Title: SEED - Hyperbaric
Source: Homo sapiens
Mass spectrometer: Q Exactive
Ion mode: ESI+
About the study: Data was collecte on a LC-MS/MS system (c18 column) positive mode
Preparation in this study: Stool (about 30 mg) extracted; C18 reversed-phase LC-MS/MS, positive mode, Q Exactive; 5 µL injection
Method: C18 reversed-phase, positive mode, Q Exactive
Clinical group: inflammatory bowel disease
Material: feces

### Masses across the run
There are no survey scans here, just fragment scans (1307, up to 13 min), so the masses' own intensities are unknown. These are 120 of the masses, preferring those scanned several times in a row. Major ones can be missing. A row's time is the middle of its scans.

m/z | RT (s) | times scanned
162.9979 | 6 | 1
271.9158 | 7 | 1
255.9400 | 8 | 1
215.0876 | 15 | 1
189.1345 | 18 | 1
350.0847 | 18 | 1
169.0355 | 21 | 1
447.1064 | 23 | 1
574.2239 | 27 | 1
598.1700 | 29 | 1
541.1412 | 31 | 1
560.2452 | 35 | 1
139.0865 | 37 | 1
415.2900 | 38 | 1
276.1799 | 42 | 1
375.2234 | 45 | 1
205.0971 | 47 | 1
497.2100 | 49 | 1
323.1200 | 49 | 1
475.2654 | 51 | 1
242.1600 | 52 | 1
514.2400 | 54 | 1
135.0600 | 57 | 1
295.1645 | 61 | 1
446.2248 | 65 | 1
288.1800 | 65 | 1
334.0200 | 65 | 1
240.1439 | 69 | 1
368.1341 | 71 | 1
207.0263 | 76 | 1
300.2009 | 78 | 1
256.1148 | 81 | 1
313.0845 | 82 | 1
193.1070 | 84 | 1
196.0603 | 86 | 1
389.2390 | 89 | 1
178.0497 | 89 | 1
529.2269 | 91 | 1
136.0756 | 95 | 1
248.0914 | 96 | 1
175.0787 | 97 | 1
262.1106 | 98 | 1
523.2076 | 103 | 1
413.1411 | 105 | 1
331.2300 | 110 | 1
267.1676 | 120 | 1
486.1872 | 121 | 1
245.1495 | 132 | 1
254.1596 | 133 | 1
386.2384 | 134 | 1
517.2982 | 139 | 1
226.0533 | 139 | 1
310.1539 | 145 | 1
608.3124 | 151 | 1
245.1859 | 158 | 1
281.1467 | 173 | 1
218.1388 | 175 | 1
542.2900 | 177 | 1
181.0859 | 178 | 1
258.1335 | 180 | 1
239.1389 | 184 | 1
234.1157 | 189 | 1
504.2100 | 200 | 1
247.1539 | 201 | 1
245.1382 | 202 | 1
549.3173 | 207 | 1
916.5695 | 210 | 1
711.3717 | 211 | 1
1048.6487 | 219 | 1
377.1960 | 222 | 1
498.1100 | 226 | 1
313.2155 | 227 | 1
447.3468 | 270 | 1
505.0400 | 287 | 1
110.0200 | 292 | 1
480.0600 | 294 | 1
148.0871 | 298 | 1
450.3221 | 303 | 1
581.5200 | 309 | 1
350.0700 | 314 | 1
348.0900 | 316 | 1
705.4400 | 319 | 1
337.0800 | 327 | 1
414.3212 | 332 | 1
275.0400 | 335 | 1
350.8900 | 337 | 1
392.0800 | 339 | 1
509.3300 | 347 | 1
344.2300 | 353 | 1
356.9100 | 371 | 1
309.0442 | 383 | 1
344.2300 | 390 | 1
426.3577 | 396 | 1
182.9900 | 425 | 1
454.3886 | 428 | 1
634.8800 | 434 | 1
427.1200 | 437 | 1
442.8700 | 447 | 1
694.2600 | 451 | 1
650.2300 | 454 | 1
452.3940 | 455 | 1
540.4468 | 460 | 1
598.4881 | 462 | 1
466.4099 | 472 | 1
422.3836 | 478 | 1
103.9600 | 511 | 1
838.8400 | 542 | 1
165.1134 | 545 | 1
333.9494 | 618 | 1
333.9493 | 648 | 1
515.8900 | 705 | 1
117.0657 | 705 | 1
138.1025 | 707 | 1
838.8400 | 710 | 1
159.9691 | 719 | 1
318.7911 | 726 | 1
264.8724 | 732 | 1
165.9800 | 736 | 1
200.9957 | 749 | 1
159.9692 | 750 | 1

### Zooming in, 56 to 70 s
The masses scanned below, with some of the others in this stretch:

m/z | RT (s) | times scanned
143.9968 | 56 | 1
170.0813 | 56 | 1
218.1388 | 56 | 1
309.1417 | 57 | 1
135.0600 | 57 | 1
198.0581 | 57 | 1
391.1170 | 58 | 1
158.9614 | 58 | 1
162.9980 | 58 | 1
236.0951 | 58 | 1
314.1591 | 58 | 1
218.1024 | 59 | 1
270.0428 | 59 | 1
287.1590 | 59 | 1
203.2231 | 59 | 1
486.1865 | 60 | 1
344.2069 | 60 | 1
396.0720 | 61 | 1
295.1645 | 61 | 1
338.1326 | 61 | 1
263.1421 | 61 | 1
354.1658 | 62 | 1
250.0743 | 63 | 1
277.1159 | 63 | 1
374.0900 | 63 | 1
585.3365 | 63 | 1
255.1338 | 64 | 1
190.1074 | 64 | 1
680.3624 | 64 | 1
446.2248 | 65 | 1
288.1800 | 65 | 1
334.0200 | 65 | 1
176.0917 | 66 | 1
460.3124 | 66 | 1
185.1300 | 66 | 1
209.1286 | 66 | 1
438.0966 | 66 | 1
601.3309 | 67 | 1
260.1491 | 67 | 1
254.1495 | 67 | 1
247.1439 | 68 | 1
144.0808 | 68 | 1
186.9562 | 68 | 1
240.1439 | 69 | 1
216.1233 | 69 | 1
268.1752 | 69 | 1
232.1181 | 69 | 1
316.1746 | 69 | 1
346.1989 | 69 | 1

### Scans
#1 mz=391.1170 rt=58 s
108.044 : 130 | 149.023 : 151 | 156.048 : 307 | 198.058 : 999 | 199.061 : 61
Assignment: [M+NH4]+ of C15H19NO8S; a weak lead is CSc1cc(NC(C)=O)ccc1OC1OC(C(=O)O)C(O)C(O)C1O or something close to it. Likely class: Organooxygen compounds.

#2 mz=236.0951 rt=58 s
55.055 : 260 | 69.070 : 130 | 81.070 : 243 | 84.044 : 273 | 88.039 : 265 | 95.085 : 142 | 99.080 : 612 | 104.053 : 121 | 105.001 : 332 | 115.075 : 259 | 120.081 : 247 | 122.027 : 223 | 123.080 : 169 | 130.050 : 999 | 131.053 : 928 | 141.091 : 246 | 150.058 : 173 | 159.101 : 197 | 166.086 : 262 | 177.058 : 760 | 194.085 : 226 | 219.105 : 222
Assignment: C9H18NO4S+; most likely C9H17NO4S as [M+H]+. No structure assigned. Likely class: Carboxylic acids and derivatives.
Structure candidates for C9H17NO4S [M+H]+, most likely first:
2-acetamido-3-(4-hydroxybutan-2-ylsulfanyl)propanoic acid, CC(=O)NC(CSC(C)CCO)C(=O)O: 0.17
N-acetyl-S-(3-hydroxypropyl-1-methyl)-cysteine, CC(=O)NC(CSCCCCO)C(=O)O: 0.07
2-acetamido-3-(3-hydroxybutan-2-ylsulfanyl)propanoic acid, CC(=O)NC(CSC(C)C(C)O)C(=O)O: 0.05
2-acetamido-3-(3-hydroxybutylsulfanyl)propanoic acid, CC(=O)NC(CSCCC(C)O)C(=O)O: 0.04
other: 0.67

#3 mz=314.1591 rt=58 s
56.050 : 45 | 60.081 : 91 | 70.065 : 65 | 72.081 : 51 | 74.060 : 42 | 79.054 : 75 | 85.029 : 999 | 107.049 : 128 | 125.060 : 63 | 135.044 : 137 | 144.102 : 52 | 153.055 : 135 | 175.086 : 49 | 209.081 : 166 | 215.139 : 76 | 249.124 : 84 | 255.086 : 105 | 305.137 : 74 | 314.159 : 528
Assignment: Assigned ions: 209.081 C11H13O4+, 135.044 C8H7O2+, 85.029 C4H5O2+. The ion is C15H24NO6+. Likely class: Fatty Acyls.

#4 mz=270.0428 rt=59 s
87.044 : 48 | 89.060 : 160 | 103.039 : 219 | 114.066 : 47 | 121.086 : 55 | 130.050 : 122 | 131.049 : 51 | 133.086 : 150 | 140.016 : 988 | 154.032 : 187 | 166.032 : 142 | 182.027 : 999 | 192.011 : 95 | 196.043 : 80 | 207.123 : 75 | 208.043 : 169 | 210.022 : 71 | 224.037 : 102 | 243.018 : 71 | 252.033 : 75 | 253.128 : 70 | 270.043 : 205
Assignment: Precursor loses CH2O2 to 224.037. Tentatively 3-(5-acetamido-2-hydroxyphenyl)sulfanyl-2-oxopropanoic acid, CC(=O)Nc1ccc(O)c(SCC(=O)C(=O)O)c1 (C11H11NO5S, [M+H]+).
Structure candidates for C11H11NO5S [M+H]+, most likely first:
3-(5-acetamido-2-hydroxyphenyl)sulfanyl-2-oxopropanoic acid, CC(=O)Nc1ccc(O)c(SCC(=O)C(=O)O)c1: 0.50
other: 0.50

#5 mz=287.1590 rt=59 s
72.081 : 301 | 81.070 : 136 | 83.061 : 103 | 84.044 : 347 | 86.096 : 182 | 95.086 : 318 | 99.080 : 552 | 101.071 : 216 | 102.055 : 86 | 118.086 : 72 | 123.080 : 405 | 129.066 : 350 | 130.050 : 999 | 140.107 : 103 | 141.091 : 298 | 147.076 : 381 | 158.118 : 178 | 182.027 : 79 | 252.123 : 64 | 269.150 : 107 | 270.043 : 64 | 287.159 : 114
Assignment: Precursor loses H2O to 269.150. Assigned ions: 147.076 C5H11N2O3+, 130.050 C5H8NO3+, 129.066 C5H9N2O2+, 123.080 C8H11O+, 99.080 C6H11O+, 84.044 C4H6NO+. C13H23N2O5+; most likely C13H22N2O5 as [M+H]+. No structure assigned. Likely class: Carboxylic acids and derivatives.

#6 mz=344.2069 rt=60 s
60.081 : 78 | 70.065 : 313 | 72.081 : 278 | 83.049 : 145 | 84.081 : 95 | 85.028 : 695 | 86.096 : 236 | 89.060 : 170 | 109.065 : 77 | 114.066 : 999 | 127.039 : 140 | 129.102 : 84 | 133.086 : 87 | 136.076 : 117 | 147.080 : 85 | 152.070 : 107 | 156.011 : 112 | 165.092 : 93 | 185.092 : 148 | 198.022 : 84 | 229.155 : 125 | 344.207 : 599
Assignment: acylcarnitine; CAR 10:2;O2; C17H29NO6; [M+H]+.

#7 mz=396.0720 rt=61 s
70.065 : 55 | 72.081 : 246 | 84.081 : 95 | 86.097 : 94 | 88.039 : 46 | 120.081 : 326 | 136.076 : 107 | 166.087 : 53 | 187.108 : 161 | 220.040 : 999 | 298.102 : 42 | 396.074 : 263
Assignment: Elutes with scan 1, and together they fit one molecule, C15H19NO8S, as [M+NH4]+ there and [M+Na]+ here. That would make the ion C15H19NNaO8S+.

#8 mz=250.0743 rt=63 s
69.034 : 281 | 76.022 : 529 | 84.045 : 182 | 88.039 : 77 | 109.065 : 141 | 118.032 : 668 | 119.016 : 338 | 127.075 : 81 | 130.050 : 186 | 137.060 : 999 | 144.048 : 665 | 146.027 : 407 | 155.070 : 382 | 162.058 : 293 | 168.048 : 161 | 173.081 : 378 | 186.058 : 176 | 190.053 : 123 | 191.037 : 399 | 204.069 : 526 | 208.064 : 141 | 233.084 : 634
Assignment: Assigned ions: 204.069 C8H14NO3S+, 146.027 C5H8NO2S+, 144.048 C6H10NOS+, 137.060 C8H9O2+, 118.032 C4H8NOS+, 76.022 C2H6NS+. C9H16NO5S+; most likely C9H15NO5S as [M+H]+. No structure assigned. Likely class: Carboxylic acids and derivatives.
Structure candidates for C9H15NO5S [M+H]+, most likely first:
CC(=O)NC(CSCC(C)C(=O)O)C(=O)O: 0.15
3-[(2R)-2-acetamido-2-carboxyethyl]sulfanylbutanoic acid, CC(=O)NC(CSC(C)CC(=O)O)C(=O)O: 0.10
other: 0.75

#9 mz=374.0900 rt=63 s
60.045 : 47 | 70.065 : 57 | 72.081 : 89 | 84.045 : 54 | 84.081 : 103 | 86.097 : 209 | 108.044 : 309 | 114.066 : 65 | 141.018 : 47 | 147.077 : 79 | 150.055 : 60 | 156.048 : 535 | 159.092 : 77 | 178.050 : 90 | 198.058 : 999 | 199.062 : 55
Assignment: Fragment formulas: 198.058 C9H12NO2S+, 156.048 C7H10NOS+, 108.044 C6H6NO+. C15H20NO8S+; most likely C15H19NO8S as [M+H]+. No structure assigned. Likely class: Organooxygen compounds.
Structure candidates for C15H19NO8S [M+H]+, most likely first:
CSc1cc(NC(C)=O)ccc1OC1OC(C(=O)O)C(O)C(O)C1O: 0.45
CSc1cc(OC2OC(C(=O)O)C(O)C(O)C2O)ccc1NC(C)=O (in silico): 0.03
other: 0.52

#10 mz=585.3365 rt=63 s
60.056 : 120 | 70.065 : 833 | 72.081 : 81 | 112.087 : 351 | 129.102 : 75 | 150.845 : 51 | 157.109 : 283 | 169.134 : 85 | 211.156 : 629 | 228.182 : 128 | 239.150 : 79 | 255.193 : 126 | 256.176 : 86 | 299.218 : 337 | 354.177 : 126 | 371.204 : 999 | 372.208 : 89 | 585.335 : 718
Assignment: Assigned product ions: 371.204 C15H27N6O5+, 70.065 C4H8N+. C25H45N8O8+; most likely C25H44N8O8 as [M+H]+. No structure assigned. Likely class: Polypeptides.
Structure candidates for C25H44N8O8 [M+H]+, most likely first:
CC(C)C(NC(=O)C1CCCN1C(=O)C(CC(=O)O)NC(=O)C(NC(=O)C(N)CCCNC(=N)N)C(C)C)C(=O)O (in silico): 0.16
other: 0.84

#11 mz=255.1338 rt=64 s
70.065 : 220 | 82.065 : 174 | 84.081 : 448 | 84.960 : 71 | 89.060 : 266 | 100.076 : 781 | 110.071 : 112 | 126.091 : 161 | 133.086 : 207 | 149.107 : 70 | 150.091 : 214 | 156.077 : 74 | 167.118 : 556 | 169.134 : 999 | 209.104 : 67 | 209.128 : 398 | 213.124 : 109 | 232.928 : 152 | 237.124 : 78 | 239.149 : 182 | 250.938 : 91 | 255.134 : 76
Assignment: Fragments: 169.134 C9H17N2O+, 167.118 C9H15N2O+, 100.076 C5H10NO+. C12H19N2O4+; most likely C12H18N2O4 as [M+H]+. No structure assigned. Likely class: Carboxylic acids and derivatives.
Structure candidates for C12H18N2O4 [M+H]+, most likely first:
CC#CC(=O)NCCCCC(NC(C)=O)C(=O)O (in silico): 0.10
2-acetamido-6-(5-oxo-2H-pyrrol-1-yl)hexanoic acid, CC(=O)NC(CCCCN1CC=CC1=O)C(=O)O: 0.07
other: 0.83

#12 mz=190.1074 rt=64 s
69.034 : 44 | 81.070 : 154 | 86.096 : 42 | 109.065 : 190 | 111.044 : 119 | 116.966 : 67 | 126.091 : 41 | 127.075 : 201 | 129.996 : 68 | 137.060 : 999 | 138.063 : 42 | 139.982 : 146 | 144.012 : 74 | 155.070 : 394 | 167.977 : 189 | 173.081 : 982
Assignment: The ion is C8H16NO4+.

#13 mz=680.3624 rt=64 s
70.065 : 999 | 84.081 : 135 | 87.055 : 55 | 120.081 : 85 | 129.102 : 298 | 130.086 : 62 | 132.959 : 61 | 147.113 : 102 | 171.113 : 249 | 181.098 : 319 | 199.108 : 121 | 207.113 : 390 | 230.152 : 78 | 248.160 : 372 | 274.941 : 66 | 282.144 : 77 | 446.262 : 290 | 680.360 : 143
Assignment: Fragment formulas: 446.262 C19H36N5O7+, 248.160 C10H22N3O4+, 207.113 C11H15N2O2+, 181.098 C9H13N2O2+, 129.102 C6H13N2O+, 70.065 C4H8N+. C31H50N7O10+; most likely C31H49N7O10 as [M+H]+. No structure assigned. Likely class: Polypeptides.
Structure candidates for C31H49N7O10 [M+H]+, most likely first:
CC(O)C(NC(=O)C(NC(=O)C1CCCN1C(=O)C(Cc1ccccc1)NC(=O)C(N)CO)C(C)O)C(=O)NC(CCCCN)C(=O)O (in silico): 0.19
other: 0.81

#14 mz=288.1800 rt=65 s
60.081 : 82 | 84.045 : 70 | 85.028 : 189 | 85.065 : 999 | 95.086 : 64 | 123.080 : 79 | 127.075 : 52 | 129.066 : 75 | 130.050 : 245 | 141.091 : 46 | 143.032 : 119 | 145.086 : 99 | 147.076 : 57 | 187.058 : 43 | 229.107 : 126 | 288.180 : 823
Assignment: Precursor loses C3H9N to 229.107. Peaks explained: 229.107 C11H17O5+, 130.050 C5H8NO3+, 85.065 C5H9O+, 85.028 C4H5O2+. C14H26NO5+; most likely C14H25NO5 as [M+H]+. No structure assigned.
Structure candidates for C14H25NO5 [M+H]+, most likely first:
C[N+](C)(C)CC(CC(=O)[O-])OC(=O)CC1CCCCO1 (in silico): 0.09
other: 0.91

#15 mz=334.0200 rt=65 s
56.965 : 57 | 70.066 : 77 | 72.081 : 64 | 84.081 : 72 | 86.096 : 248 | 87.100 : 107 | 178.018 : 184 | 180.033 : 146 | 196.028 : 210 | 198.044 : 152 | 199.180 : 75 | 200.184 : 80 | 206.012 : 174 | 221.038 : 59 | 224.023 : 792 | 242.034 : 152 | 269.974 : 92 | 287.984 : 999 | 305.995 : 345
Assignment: Fragments with one fitting formula: 86.096 C5H12N+, 84.081 C5H10N+, 72.081 C4H10N+, 70.066 C4H8N+. Often a marker: 86.096 (leucine or isoleucine immonium); isomers are possible.

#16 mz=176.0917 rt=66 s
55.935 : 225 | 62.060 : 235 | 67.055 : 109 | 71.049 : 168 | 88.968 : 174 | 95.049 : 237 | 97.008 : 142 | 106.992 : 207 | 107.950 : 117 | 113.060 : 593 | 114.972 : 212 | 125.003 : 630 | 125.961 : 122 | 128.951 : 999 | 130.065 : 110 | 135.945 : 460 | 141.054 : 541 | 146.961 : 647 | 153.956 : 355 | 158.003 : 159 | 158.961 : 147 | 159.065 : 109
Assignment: Precursor loses NH3 to 159.065, H2O + NH3 to 141.054. The ion is C7H14NO4+. Much of the strong signal is not assigned to this ion.

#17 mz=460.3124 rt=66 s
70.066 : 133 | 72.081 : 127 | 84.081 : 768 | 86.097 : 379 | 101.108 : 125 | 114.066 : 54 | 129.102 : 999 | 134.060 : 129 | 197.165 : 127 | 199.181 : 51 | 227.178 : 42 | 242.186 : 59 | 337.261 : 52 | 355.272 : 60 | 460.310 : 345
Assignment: C21H42N5O6+; most likely C21H41N5O6 as [M+H]+. No structure assigned. Likely class: Polypeptides.

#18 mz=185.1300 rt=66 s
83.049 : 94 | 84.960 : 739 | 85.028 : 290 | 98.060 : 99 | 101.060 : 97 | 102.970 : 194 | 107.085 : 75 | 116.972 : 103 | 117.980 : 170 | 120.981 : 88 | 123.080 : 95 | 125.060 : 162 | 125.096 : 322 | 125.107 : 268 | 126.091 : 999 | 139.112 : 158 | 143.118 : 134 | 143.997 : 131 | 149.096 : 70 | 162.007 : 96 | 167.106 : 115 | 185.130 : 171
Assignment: Fragments with one fitting formula: 126.091 C7H12NO+, 125.107 C7H13N2+, 125.096 C8H13O+, 125.060 C7H9O2+, 85.028 C4H5O2+.

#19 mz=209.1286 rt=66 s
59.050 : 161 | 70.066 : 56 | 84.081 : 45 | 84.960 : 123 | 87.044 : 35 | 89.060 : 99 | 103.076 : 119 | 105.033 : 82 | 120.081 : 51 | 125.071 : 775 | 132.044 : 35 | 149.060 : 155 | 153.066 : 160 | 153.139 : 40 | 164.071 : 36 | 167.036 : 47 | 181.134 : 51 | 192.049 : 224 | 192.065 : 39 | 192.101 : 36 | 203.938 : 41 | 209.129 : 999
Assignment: Precursor loses C4H8 to 153.066. Tentative composition C11H17N2O2+.

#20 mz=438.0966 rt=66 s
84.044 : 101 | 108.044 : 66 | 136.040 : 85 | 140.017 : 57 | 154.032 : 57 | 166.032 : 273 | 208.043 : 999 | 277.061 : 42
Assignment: Fragments with one fitting formula: 108.044 C6H6NO+, 84.044 C4H6NO+. Formula candidates: C18H20N3O8S+ 0.78. Top candidate: [M+H]+ of C18H19N3O8S.

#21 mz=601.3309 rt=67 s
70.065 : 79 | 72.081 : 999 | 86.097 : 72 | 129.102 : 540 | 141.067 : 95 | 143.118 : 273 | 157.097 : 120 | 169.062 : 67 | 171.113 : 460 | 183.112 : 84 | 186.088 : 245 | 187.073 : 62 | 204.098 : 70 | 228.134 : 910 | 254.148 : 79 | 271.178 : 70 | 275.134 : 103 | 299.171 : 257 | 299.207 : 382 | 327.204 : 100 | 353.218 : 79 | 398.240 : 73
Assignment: Fragments with one fitting formula: 157.097 C7H13N2O2+, 143.118 C7H15N2O+, 129.102 C6H13N2O+, 72.081 C4H10N+, 70.065 C4H8N+.

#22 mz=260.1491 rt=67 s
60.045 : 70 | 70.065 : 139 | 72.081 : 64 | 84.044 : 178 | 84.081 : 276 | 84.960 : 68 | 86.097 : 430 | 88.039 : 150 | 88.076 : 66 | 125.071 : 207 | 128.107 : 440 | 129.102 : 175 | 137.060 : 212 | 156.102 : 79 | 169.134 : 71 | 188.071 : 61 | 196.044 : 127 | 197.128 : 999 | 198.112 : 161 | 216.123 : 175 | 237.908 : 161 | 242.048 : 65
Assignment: Precursor loses C5H8O4 to 128.107. Tentative composition C12H22NO5+. This spectrum alone may not be enough to confirm it.

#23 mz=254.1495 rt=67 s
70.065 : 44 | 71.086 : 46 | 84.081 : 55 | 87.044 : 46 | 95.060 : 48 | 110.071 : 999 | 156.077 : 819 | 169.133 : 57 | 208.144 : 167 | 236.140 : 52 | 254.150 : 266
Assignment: Level 2: C12H19N3O3 | [M+H]+ | C(=O)(CCCCC)NC(Cc1c[nH]cn1)C(=O)O

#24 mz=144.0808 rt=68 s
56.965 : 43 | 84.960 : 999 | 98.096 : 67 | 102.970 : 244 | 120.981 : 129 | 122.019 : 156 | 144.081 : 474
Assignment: Tentative composition C10H10N+. Much of the strong signal is not assigned to this ion.

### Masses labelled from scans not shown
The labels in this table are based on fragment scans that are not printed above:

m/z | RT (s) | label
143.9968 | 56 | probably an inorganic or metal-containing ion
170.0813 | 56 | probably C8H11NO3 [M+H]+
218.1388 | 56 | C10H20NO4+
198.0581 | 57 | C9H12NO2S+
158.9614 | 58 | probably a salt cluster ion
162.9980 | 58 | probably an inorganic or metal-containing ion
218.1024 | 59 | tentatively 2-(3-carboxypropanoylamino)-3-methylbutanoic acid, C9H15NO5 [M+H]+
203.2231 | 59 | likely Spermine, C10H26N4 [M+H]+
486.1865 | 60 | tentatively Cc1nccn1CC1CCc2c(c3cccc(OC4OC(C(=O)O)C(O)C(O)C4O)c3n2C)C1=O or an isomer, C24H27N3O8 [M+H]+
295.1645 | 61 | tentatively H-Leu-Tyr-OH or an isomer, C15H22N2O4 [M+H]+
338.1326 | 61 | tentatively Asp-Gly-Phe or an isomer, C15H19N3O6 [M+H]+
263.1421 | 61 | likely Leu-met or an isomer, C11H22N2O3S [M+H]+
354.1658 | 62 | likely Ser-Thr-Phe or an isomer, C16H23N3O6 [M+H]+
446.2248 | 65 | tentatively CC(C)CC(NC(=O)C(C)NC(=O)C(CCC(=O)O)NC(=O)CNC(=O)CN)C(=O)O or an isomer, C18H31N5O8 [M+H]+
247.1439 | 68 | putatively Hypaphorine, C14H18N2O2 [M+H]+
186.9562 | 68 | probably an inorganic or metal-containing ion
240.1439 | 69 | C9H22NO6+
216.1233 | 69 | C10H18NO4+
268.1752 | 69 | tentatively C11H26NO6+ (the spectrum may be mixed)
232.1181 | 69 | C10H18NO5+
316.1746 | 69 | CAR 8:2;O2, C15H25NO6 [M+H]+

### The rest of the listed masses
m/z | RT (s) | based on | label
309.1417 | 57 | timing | probably [M+Na]+ of the molecule that gives 287.1590 (C13H22N2O5)
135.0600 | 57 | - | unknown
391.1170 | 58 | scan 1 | tentatively CSc1cc(NC(C)=O)ccc1OC1OC(C(=O)O)C(O)C(O)C1O or an isomer, C15H19NO8S [M+NH4]+
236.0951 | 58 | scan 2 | probably C9H17NO4S [M+H]+
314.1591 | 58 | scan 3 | C15H24NO6+
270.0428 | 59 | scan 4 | tentatively 3-(5-acetamido-2-hydroxyphenyl)sulfanyl-2-oxopropanoic acid, C11H11NO5S [M+H]+
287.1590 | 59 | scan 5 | probably C13H22N2O5 [M+H]+
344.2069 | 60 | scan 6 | CAR 10:2;O2, C17H29NO6 [M+H]+
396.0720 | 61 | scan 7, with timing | probably [M+Na]+ of the molecule that gives 391.1170 (tentatively CSc1cc(NC(C)=O)ccc1OC1OC(C(=O)O)C(O)C(O)C1O or an isomer)
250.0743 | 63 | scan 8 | probably C9H15NO5S [M+H]+
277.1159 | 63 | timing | probably [M+Na]+ of the molecule that gives 255.1338 (C12H18N2O4)
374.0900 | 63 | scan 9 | probably C15H19NO8S [M+H]+
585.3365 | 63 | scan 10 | probably C25H44N8O8 [M+H]+
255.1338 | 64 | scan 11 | probably C12H18N2O4 [M+H]+
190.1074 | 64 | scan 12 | C8H16NO4+
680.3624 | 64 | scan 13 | probably C31H49N7O10 [M+H]+
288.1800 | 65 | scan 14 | probably C14H25NO5 [M+H]+
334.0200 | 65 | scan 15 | unknown
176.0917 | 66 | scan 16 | probably C7H14NO4+ (the spectrum may be mixed)
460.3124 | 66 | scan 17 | probably C21H41N5O6 [M+H]+
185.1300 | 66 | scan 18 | unknown
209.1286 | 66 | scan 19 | tentatively C11H17N2O2+
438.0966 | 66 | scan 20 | unknown
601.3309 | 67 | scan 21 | unknown
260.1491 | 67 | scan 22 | tentatively C12H22NO5+
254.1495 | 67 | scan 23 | putatively CCCCCC(=O)NC(Cc1c[nH]cn1)C(=O)O, C12H19N3O3 [M+H]+
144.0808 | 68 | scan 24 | tentatively C10H10N+ (the spectrum may be mixed)
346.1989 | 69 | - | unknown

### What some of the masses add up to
- At 58 s, 2 masses probably come from one molecule, tentatively CSc1cc(NC(C)=O)ccc1OC1OC(C(=O)O)C(O)C(O)C1O or an isomer (C15H19NO8S): 391.1170 [M+NH4]+ and 396.0720 [M+Na]+.
- At 59 s, 2 masses probably come from one molecule, C13H22N2O5: 287.1590 [M+H]+ and 309.1417 [M+Na]+.
- At 64 s, 2 masses probably come from one molecule, C12H18N2O4: 255.1338 [M+H]+ and 277.1159 [M+Na]+.